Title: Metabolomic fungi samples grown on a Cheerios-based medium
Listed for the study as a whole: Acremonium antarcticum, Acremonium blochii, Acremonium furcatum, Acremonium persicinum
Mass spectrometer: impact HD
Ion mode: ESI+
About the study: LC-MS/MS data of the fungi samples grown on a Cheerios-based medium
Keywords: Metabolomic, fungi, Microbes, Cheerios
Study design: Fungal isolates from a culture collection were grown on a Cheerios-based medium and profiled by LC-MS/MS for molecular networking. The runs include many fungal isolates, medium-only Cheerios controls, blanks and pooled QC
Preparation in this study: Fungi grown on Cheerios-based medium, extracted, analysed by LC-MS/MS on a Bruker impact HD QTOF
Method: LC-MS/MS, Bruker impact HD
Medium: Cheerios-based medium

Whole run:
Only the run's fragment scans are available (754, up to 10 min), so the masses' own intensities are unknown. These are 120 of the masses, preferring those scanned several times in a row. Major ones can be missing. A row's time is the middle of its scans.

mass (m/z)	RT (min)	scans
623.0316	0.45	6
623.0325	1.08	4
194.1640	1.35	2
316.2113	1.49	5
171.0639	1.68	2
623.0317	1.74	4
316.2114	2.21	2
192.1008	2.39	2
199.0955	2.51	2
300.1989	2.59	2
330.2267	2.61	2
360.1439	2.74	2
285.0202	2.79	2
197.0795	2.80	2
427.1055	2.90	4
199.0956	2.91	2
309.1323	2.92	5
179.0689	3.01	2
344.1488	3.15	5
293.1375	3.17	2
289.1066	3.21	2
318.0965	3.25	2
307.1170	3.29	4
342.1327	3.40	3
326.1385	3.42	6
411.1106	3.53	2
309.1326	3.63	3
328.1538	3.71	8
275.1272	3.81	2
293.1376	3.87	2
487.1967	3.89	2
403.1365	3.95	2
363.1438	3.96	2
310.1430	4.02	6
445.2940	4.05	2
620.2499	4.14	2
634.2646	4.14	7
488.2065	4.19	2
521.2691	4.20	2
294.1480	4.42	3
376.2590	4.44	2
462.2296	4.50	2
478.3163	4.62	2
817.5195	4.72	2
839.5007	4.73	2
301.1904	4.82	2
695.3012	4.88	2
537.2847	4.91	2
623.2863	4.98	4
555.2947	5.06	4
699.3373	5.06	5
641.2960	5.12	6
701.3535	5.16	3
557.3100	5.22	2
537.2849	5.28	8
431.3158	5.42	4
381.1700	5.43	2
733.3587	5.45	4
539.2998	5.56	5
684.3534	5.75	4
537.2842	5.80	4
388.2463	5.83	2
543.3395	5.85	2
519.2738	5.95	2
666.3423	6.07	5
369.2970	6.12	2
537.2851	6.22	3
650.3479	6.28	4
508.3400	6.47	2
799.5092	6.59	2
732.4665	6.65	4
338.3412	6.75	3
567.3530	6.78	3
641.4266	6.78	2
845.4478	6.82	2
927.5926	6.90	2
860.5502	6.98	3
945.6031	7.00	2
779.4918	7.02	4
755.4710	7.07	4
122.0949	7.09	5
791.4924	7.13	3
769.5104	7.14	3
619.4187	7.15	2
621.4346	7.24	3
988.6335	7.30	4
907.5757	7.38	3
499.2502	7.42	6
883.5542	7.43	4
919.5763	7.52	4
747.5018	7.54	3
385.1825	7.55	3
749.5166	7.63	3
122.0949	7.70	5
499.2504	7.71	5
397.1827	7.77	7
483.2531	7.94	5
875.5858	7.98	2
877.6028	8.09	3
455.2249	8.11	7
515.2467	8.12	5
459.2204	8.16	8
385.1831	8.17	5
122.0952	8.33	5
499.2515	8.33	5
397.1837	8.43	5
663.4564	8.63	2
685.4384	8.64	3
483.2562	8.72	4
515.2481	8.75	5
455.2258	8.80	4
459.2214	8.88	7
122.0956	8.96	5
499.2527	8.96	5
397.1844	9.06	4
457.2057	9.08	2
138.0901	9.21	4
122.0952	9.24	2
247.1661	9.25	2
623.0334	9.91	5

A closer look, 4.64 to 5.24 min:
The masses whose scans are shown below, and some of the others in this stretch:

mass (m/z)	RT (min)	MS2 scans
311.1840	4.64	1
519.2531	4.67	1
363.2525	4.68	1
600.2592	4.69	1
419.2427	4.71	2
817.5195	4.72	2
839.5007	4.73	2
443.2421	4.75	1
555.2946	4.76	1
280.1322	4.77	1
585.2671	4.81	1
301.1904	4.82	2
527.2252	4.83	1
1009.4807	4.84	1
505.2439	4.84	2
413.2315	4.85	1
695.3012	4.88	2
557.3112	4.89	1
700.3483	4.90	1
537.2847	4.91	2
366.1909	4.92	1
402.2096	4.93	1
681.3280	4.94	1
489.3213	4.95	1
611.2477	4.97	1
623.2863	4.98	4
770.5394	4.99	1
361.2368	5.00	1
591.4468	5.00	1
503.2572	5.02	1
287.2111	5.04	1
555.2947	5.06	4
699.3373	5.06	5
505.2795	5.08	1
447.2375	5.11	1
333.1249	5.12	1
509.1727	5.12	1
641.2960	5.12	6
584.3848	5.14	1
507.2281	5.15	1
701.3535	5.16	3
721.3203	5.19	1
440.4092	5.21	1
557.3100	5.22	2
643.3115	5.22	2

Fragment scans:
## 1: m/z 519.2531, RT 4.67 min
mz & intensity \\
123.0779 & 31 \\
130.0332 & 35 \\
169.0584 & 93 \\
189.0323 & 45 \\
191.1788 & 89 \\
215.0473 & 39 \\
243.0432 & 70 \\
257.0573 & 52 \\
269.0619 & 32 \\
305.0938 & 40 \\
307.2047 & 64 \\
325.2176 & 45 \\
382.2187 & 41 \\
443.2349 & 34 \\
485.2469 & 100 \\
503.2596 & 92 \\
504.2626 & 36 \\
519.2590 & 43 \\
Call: Not annotated.

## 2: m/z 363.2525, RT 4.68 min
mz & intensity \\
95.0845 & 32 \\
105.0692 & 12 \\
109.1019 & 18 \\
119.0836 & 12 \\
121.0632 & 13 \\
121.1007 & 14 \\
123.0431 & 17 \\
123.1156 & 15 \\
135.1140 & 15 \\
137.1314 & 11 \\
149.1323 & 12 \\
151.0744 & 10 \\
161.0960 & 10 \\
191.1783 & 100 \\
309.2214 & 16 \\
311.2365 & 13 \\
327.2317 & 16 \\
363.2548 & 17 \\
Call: Fragments: 191.1783 C14H23+, 95.0845 C7H11+. Composition C22H35O4+; not identified further.
Candidates for C22H34O4 [M+H]+, with the chance of each: C=C1CCC2C(C)(C)CCCC2(C)C1CC=C(CC(=O)OC)C(=O)OC 0.11; Epoxypholamin D, (rel)-, C=C1C(O)C(O)C2(CC3C(C)=CCC4C(C)(C)CCCC34C)OC2C1O 0.09; other 0.80

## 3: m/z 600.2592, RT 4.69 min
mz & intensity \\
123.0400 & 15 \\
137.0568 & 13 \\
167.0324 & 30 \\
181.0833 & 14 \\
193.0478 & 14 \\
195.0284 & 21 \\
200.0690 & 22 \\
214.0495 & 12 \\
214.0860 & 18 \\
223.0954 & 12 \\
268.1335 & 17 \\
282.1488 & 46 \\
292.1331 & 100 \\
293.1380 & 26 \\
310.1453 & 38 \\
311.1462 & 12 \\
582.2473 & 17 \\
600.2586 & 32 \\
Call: Neutral losses: H2O to 582.2473. Ranked ion formulas (unconfirmed): C30H43NNaO8S+ 0.11.

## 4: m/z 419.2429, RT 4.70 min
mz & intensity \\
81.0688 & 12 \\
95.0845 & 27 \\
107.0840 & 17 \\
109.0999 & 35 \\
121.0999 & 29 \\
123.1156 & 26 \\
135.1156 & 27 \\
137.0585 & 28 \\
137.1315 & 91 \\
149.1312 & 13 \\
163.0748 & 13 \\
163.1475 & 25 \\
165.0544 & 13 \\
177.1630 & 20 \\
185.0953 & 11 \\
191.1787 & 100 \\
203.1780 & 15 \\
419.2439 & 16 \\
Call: Ion C24H35O6+, likely [M+H]+ of C24H34O6; structure open.

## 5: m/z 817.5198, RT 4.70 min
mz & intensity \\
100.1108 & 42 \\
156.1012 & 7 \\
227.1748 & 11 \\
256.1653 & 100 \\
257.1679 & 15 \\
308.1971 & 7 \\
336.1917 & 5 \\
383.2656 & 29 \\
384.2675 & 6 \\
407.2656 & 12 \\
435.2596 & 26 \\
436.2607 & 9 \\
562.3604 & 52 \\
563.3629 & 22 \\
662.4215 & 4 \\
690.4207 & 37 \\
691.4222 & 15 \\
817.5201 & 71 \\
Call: Fragments with one fitting formula: 156.1012 C8H14NO2+, 100.1108 C6H14N+.

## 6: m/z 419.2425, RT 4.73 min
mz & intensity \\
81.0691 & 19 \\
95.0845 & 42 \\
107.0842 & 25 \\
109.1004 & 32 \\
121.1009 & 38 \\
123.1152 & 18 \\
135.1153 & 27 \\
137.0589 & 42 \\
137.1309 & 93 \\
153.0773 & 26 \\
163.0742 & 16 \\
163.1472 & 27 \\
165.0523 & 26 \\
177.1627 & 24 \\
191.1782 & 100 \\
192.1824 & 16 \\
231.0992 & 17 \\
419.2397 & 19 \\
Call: Ion C24H35O6+, likely [M+H]+ of C24H34O6; structure open.

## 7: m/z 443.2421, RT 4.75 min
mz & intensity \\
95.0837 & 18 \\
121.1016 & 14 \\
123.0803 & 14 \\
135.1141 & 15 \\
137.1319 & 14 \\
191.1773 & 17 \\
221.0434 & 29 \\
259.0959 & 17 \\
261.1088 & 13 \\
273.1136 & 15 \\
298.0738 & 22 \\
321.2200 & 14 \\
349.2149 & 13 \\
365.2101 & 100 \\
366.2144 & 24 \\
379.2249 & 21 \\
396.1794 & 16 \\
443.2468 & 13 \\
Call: Fragment formulas: 379.2249 C25H31O3+, 365.2101 C24H29O3+, 221.0434 C11H9O5+. Composition C26H35O6+; not identified further.
Candidates for C26H34O6 [M+H]+, with the chance of each: Cinobufagin, CC(=O)OC1C(c2ccc(=O)oc2)C2(C)CCC3C(CCC4CC(O)CCC43C)C23OC13 0.26; other 0.74

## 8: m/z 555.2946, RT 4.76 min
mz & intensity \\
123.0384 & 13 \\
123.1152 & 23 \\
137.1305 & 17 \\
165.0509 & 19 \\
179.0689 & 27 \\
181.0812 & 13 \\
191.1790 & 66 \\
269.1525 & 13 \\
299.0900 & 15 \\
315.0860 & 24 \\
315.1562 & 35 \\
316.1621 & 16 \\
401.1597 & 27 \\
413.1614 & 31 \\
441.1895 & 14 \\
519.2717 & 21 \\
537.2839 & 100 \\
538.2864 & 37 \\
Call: Neutral losses: 2 H2O to 519.2717. Fragments with one fitting formula: 123.1152 C9H15+.

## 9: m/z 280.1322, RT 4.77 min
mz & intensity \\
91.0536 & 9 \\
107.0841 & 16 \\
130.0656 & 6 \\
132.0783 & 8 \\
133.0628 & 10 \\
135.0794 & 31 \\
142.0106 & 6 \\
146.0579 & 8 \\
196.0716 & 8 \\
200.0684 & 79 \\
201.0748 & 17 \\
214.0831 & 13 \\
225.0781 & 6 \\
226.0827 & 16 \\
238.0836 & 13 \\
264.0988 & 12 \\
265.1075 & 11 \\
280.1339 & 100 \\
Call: Neutral losses: C3H6 to 238.0836. Ranked ion formulas (unconfirmed): C18H18NO2+ 0.84. The first would be C18H17NO2 as [M+H]+. Under C18H18NO2+: assigned product ions: 200.0684 C12H10NO2+, 135.0794 C9H11O+.

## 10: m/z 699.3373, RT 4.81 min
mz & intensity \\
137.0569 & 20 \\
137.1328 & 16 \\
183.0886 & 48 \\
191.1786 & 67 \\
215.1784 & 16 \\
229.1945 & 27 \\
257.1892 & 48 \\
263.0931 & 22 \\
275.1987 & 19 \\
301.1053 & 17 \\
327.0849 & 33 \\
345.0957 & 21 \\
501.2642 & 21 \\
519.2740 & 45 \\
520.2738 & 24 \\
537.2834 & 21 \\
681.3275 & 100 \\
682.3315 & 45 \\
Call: Neutral losses: C6H10O5 to 537.2834. Ranked ion formulas (unconfirmed): C40H51N4O3S2+ 0.15.

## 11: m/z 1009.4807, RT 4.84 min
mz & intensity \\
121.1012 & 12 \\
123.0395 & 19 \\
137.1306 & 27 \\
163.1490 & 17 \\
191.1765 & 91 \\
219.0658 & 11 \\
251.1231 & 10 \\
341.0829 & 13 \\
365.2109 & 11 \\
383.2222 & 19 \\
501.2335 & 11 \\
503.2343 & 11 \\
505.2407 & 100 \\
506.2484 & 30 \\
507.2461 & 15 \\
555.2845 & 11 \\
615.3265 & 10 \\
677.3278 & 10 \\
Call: Fragments with one fitting formula: 137.1306 C10H17+.

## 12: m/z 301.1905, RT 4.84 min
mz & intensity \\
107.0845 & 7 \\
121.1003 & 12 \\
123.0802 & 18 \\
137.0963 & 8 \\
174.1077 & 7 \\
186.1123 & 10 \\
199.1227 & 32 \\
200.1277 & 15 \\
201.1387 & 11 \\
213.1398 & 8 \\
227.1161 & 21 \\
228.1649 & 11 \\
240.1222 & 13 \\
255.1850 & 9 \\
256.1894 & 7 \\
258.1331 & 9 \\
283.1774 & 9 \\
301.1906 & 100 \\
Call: Neutral losses: H2O to 283.1774. Fragments: 227.1161 C14H15N2O+, 123.0802 C8H11O+. Ion C18H25N2O2+, likely [M+H]+ of C18H24N2O2; structure open.

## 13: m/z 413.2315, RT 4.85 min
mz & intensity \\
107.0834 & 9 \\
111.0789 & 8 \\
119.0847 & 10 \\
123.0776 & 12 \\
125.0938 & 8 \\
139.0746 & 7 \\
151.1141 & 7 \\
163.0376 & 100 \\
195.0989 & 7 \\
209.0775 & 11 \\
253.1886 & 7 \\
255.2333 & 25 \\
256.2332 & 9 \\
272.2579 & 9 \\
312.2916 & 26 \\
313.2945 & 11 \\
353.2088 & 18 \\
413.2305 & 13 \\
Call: Assigned ions: 353.2088 C23H29O3+, 163.0376 C9H7O3+. Composition C25H33O5+; not identified further.
Candidates for C25H34O6 [M+H-H2O]+, with the chance of each: Stachybotrysin B, CC(=O)OC1CCC2(C)C(CCC(C)C23Cc2c(O)cc(CO)c(C=O)c2O3)C1(C)C 0.15; Hongoquercin B, CC(=O)OC1CCC2(C)C3Cc4c(cc(C)c(C(=O)O)c4O)OC3(C)CCC2C1(C)C 0.07; other 0.78

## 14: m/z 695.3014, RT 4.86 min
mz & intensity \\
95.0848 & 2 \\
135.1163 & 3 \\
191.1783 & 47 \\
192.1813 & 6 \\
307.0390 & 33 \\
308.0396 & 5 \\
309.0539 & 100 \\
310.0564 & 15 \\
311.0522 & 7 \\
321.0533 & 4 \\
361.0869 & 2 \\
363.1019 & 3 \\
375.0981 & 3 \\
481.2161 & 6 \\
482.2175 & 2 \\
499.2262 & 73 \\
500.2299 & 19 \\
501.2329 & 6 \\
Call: Peaks explained: 311.0522 C17H11O6+, 307.0390 C12H12NaO8+, 191.1783 C14H23+. Ion formula probably C36H48NaO12+.

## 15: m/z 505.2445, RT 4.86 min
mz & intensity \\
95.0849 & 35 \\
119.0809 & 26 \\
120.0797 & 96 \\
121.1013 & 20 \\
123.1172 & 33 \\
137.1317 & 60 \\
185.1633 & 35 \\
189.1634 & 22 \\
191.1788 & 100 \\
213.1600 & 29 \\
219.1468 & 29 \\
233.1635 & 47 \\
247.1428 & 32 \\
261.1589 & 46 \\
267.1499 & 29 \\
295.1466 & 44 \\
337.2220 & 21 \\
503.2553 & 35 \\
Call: Fragments with one fitting formula: 137.1317 C10H17+, 120.0797 C8H10N+, 95.0849 C7H11+.

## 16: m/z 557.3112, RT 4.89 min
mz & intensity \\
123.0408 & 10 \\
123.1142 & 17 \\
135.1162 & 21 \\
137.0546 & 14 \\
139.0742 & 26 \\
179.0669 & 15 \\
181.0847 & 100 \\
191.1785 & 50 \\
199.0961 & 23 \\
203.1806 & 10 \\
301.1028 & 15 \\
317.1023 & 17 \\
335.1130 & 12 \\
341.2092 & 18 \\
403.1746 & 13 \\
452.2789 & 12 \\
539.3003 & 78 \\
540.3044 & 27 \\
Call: Fragments with one fitting formula: 135.1162 C10H15+. Ranked ion formulas (unconfirmed): C33H41N4O4+ 0.22.

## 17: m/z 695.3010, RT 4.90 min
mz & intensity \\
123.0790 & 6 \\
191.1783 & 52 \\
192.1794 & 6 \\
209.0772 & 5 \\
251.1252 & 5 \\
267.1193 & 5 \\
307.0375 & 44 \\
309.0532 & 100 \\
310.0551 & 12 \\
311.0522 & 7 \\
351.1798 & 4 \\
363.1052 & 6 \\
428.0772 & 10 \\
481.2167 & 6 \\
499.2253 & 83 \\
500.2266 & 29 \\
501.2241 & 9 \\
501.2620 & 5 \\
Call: Ion formula probably C36H48NaO12+.

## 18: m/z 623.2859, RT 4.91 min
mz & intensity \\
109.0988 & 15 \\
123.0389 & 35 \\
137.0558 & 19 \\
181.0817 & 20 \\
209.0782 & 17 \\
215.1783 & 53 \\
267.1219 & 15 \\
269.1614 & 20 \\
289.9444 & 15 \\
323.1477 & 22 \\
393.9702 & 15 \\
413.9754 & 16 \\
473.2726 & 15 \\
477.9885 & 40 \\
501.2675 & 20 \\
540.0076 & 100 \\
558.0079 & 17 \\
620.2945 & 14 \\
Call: No annotation.

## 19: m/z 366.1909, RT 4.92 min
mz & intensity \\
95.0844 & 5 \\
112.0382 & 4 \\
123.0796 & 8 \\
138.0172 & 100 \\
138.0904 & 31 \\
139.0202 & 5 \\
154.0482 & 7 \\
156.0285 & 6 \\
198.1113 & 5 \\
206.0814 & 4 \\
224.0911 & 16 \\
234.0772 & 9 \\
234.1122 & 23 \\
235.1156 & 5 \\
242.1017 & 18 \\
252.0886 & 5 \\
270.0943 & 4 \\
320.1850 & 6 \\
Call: Peaks explained: 242.1017 C11H16NO5+, 224.0911 C11H14NO4+, 138.0904 C8H12NO+, 138.0172 C6H4NO3+. Ion C19H28NO6+, likely [M+H]+ of C19H27NO6; structure open.
Candidates for C19H27NO6 [M+H]+, with the chance of each: Harzianic acid, CCCC=CC=CC(O)=C1C(=O)C(CC(O)(C(=O)O)C(C)C)N(C)C1=O 0.45; other 0.55

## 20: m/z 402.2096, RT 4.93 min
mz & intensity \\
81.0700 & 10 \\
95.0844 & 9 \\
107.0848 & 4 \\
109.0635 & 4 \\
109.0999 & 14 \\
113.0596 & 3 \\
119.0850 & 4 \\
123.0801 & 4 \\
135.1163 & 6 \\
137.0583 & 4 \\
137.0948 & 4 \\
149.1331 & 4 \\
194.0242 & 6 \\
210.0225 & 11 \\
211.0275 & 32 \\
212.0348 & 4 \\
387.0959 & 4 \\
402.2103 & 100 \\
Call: Fragments with one fitting formula: 135.1163 C10H15+, 119.0850 C9H11+, 109.0999 C8H13+, 95.0844 C7H11+, 81.0700 C6H9+.

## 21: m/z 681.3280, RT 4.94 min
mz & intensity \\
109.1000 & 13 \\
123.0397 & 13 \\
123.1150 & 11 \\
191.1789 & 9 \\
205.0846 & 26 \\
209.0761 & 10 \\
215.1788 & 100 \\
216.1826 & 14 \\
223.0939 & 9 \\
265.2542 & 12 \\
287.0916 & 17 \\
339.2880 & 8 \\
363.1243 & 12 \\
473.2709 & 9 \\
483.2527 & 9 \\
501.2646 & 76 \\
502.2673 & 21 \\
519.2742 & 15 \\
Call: Neutral losses: C6H10O5 to 519.2742. Fragments with one fitting formula: 123.1150 C9H15+, 109.1000 C8H13+.

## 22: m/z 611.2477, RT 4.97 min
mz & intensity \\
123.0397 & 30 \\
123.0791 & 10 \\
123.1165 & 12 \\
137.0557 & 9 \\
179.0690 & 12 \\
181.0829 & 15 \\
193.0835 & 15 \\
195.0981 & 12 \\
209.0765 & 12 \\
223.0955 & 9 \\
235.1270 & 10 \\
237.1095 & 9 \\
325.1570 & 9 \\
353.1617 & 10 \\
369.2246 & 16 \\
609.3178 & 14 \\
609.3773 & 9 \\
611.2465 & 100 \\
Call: Fragments with one fitting formula: 123.1165 C9H15+.

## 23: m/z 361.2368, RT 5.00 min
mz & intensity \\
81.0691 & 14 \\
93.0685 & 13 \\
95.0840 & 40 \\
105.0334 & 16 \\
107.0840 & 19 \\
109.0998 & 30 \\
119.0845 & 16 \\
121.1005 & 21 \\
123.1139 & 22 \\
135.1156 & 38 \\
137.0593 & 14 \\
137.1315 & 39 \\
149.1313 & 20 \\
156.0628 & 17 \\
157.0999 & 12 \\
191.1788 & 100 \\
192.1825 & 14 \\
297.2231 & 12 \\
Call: Fragment formulas: 191.1788 C14H23+, 137.1315 C10H17+, 95.0840 C7H11+. Ion C22H33O4+, likely [M+H]+ of C22H32O4; structure open.

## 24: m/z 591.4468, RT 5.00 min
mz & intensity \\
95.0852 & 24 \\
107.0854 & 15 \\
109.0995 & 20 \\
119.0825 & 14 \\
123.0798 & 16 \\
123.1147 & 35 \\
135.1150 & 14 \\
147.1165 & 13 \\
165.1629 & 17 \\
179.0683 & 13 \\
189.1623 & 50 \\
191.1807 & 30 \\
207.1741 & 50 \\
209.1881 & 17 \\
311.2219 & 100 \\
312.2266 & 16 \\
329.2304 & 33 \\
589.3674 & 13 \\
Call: Fragments with one fitting formula: 165.1629 C12H21+, 123.0798 C8H11O+, 109.0995 C8H13+, 107.0854 C8H11+, 95.0852 C7H11+.

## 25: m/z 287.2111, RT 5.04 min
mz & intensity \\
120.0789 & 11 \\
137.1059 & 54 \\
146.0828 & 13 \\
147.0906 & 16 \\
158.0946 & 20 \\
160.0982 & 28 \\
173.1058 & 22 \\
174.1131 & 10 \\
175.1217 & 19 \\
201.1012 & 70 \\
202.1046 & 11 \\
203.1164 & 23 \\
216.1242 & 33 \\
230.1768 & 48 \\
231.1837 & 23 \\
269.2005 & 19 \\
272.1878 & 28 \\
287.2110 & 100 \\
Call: Peaks explained: 231.1837 C15H23N2+, 203.1164 C12H15N2O+, 201.1012 C12H13N2O+, 137.1059 C8H13N2+. Ion C18H27N2O+, likely [M+H]+ of C18H26N2O; structure open.

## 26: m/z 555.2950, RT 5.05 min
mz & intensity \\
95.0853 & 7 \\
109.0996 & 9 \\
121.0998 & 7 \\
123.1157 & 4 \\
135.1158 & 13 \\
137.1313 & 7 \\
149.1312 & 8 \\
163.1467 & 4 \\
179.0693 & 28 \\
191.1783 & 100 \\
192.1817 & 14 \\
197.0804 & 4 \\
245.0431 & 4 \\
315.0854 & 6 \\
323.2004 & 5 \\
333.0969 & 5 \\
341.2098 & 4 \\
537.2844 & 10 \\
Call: Fragments with one fitting formula: 149.1312 C11H17+, 137.1313 C10H17+, 135.1158 C10H15+, 121.0998 C9H13+, 109.0996 C8H13+. Ranked ion formulas (unconfirmed): C33H39N4O4+ 0.12.

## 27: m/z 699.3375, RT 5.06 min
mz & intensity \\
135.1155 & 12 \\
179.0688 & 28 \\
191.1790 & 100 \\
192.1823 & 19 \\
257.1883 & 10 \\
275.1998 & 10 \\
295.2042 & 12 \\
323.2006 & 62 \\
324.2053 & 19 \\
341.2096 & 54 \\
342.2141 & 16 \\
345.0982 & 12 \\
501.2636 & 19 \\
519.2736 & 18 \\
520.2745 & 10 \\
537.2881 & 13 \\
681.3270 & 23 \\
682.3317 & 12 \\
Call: Neutral losses: C6H12O6 to 519.2736. Fragments with one fitting formula: 135.1155 C10H15+.

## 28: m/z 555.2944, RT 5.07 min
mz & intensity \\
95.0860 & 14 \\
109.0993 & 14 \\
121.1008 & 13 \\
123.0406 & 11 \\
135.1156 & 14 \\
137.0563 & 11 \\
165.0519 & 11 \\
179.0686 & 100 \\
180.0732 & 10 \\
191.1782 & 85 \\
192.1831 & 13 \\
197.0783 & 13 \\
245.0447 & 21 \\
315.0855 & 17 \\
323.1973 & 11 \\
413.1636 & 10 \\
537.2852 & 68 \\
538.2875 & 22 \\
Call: Fragments with one fitting formula: 135.1156 C10H15+, 121.1008 C9H13+.

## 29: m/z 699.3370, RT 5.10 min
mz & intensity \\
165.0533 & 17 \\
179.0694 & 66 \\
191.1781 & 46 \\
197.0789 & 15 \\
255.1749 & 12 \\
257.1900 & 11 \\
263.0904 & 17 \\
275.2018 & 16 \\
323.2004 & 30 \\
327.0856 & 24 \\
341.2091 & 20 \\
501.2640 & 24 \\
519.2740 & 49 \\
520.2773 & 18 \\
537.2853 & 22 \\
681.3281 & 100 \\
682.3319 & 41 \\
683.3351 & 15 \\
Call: Ranked ion formulas (unconfirmed): C35H55O12S+ 0.27.

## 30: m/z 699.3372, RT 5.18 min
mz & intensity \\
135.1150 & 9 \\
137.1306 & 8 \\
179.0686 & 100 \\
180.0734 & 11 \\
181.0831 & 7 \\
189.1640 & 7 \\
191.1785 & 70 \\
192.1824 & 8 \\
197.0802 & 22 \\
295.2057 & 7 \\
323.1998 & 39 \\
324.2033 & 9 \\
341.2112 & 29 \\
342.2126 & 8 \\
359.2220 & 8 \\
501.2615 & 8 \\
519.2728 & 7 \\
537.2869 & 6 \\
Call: Fragments with one fitting formula: 137.1306 C10H17+, 135.1150 C10H15+. Ranked ion formulas (unconfirmed): C33H56NaO12S+ 0.24.

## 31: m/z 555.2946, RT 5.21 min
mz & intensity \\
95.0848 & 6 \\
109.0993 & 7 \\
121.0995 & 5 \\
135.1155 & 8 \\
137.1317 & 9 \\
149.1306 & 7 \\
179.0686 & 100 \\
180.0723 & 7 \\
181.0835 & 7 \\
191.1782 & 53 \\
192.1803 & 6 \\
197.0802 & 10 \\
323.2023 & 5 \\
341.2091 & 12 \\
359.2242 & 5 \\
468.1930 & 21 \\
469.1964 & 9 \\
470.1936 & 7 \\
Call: Ion formula probably C32H43O8+. This ion alone may not settle the call.

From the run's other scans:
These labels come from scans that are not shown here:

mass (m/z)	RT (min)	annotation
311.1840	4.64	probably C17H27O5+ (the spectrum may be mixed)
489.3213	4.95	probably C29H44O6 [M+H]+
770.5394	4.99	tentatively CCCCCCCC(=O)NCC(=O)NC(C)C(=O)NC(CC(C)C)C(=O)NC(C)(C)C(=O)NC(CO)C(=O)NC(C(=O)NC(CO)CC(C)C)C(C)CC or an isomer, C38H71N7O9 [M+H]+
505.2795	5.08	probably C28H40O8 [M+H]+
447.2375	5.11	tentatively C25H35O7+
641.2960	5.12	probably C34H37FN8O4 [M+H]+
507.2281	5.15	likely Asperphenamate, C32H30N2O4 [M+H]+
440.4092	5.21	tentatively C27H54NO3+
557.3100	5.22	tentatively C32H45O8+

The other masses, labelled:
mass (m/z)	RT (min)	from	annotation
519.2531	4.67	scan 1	not assigned
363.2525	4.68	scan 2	C22H35O4+
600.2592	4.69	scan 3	not assigned
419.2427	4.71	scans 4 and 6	probably C24H34O6 [M+H]+
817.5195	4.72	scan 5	not assigned
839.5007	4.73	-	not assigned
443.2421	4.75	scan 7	C26H35O6+
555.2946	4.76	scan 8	not assigned
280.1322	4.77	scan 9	not assigned
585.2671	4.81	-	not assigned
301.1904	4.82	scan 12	probably C18H24N2O2 [M+H]+
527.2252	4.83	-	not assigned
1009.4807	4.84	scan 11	not assigned
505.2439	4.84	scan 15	not assigned
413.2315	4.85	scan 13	C25H33O5+
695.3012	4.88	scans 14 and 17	tentatively C36H48NaO12+
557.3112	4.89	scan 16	not assigned
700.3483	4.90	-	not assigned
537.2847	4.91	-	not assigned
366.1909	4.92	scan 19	probably C19H27NO6 [M+H]+
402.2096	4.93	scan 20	not assigned
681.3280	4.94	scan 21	not assigned
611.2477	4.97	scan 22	not assigned
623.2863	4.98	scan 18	not assigned
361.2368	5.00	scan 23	probably C22H32O4 [M+H]+
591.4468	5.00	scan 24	not assigned
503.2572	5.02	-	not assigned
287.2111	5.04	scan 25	probably C18H26N2O [M+H]+
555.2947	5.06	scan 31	tentatively C32H43O8+
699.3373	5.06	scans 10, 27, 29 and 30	not assigned
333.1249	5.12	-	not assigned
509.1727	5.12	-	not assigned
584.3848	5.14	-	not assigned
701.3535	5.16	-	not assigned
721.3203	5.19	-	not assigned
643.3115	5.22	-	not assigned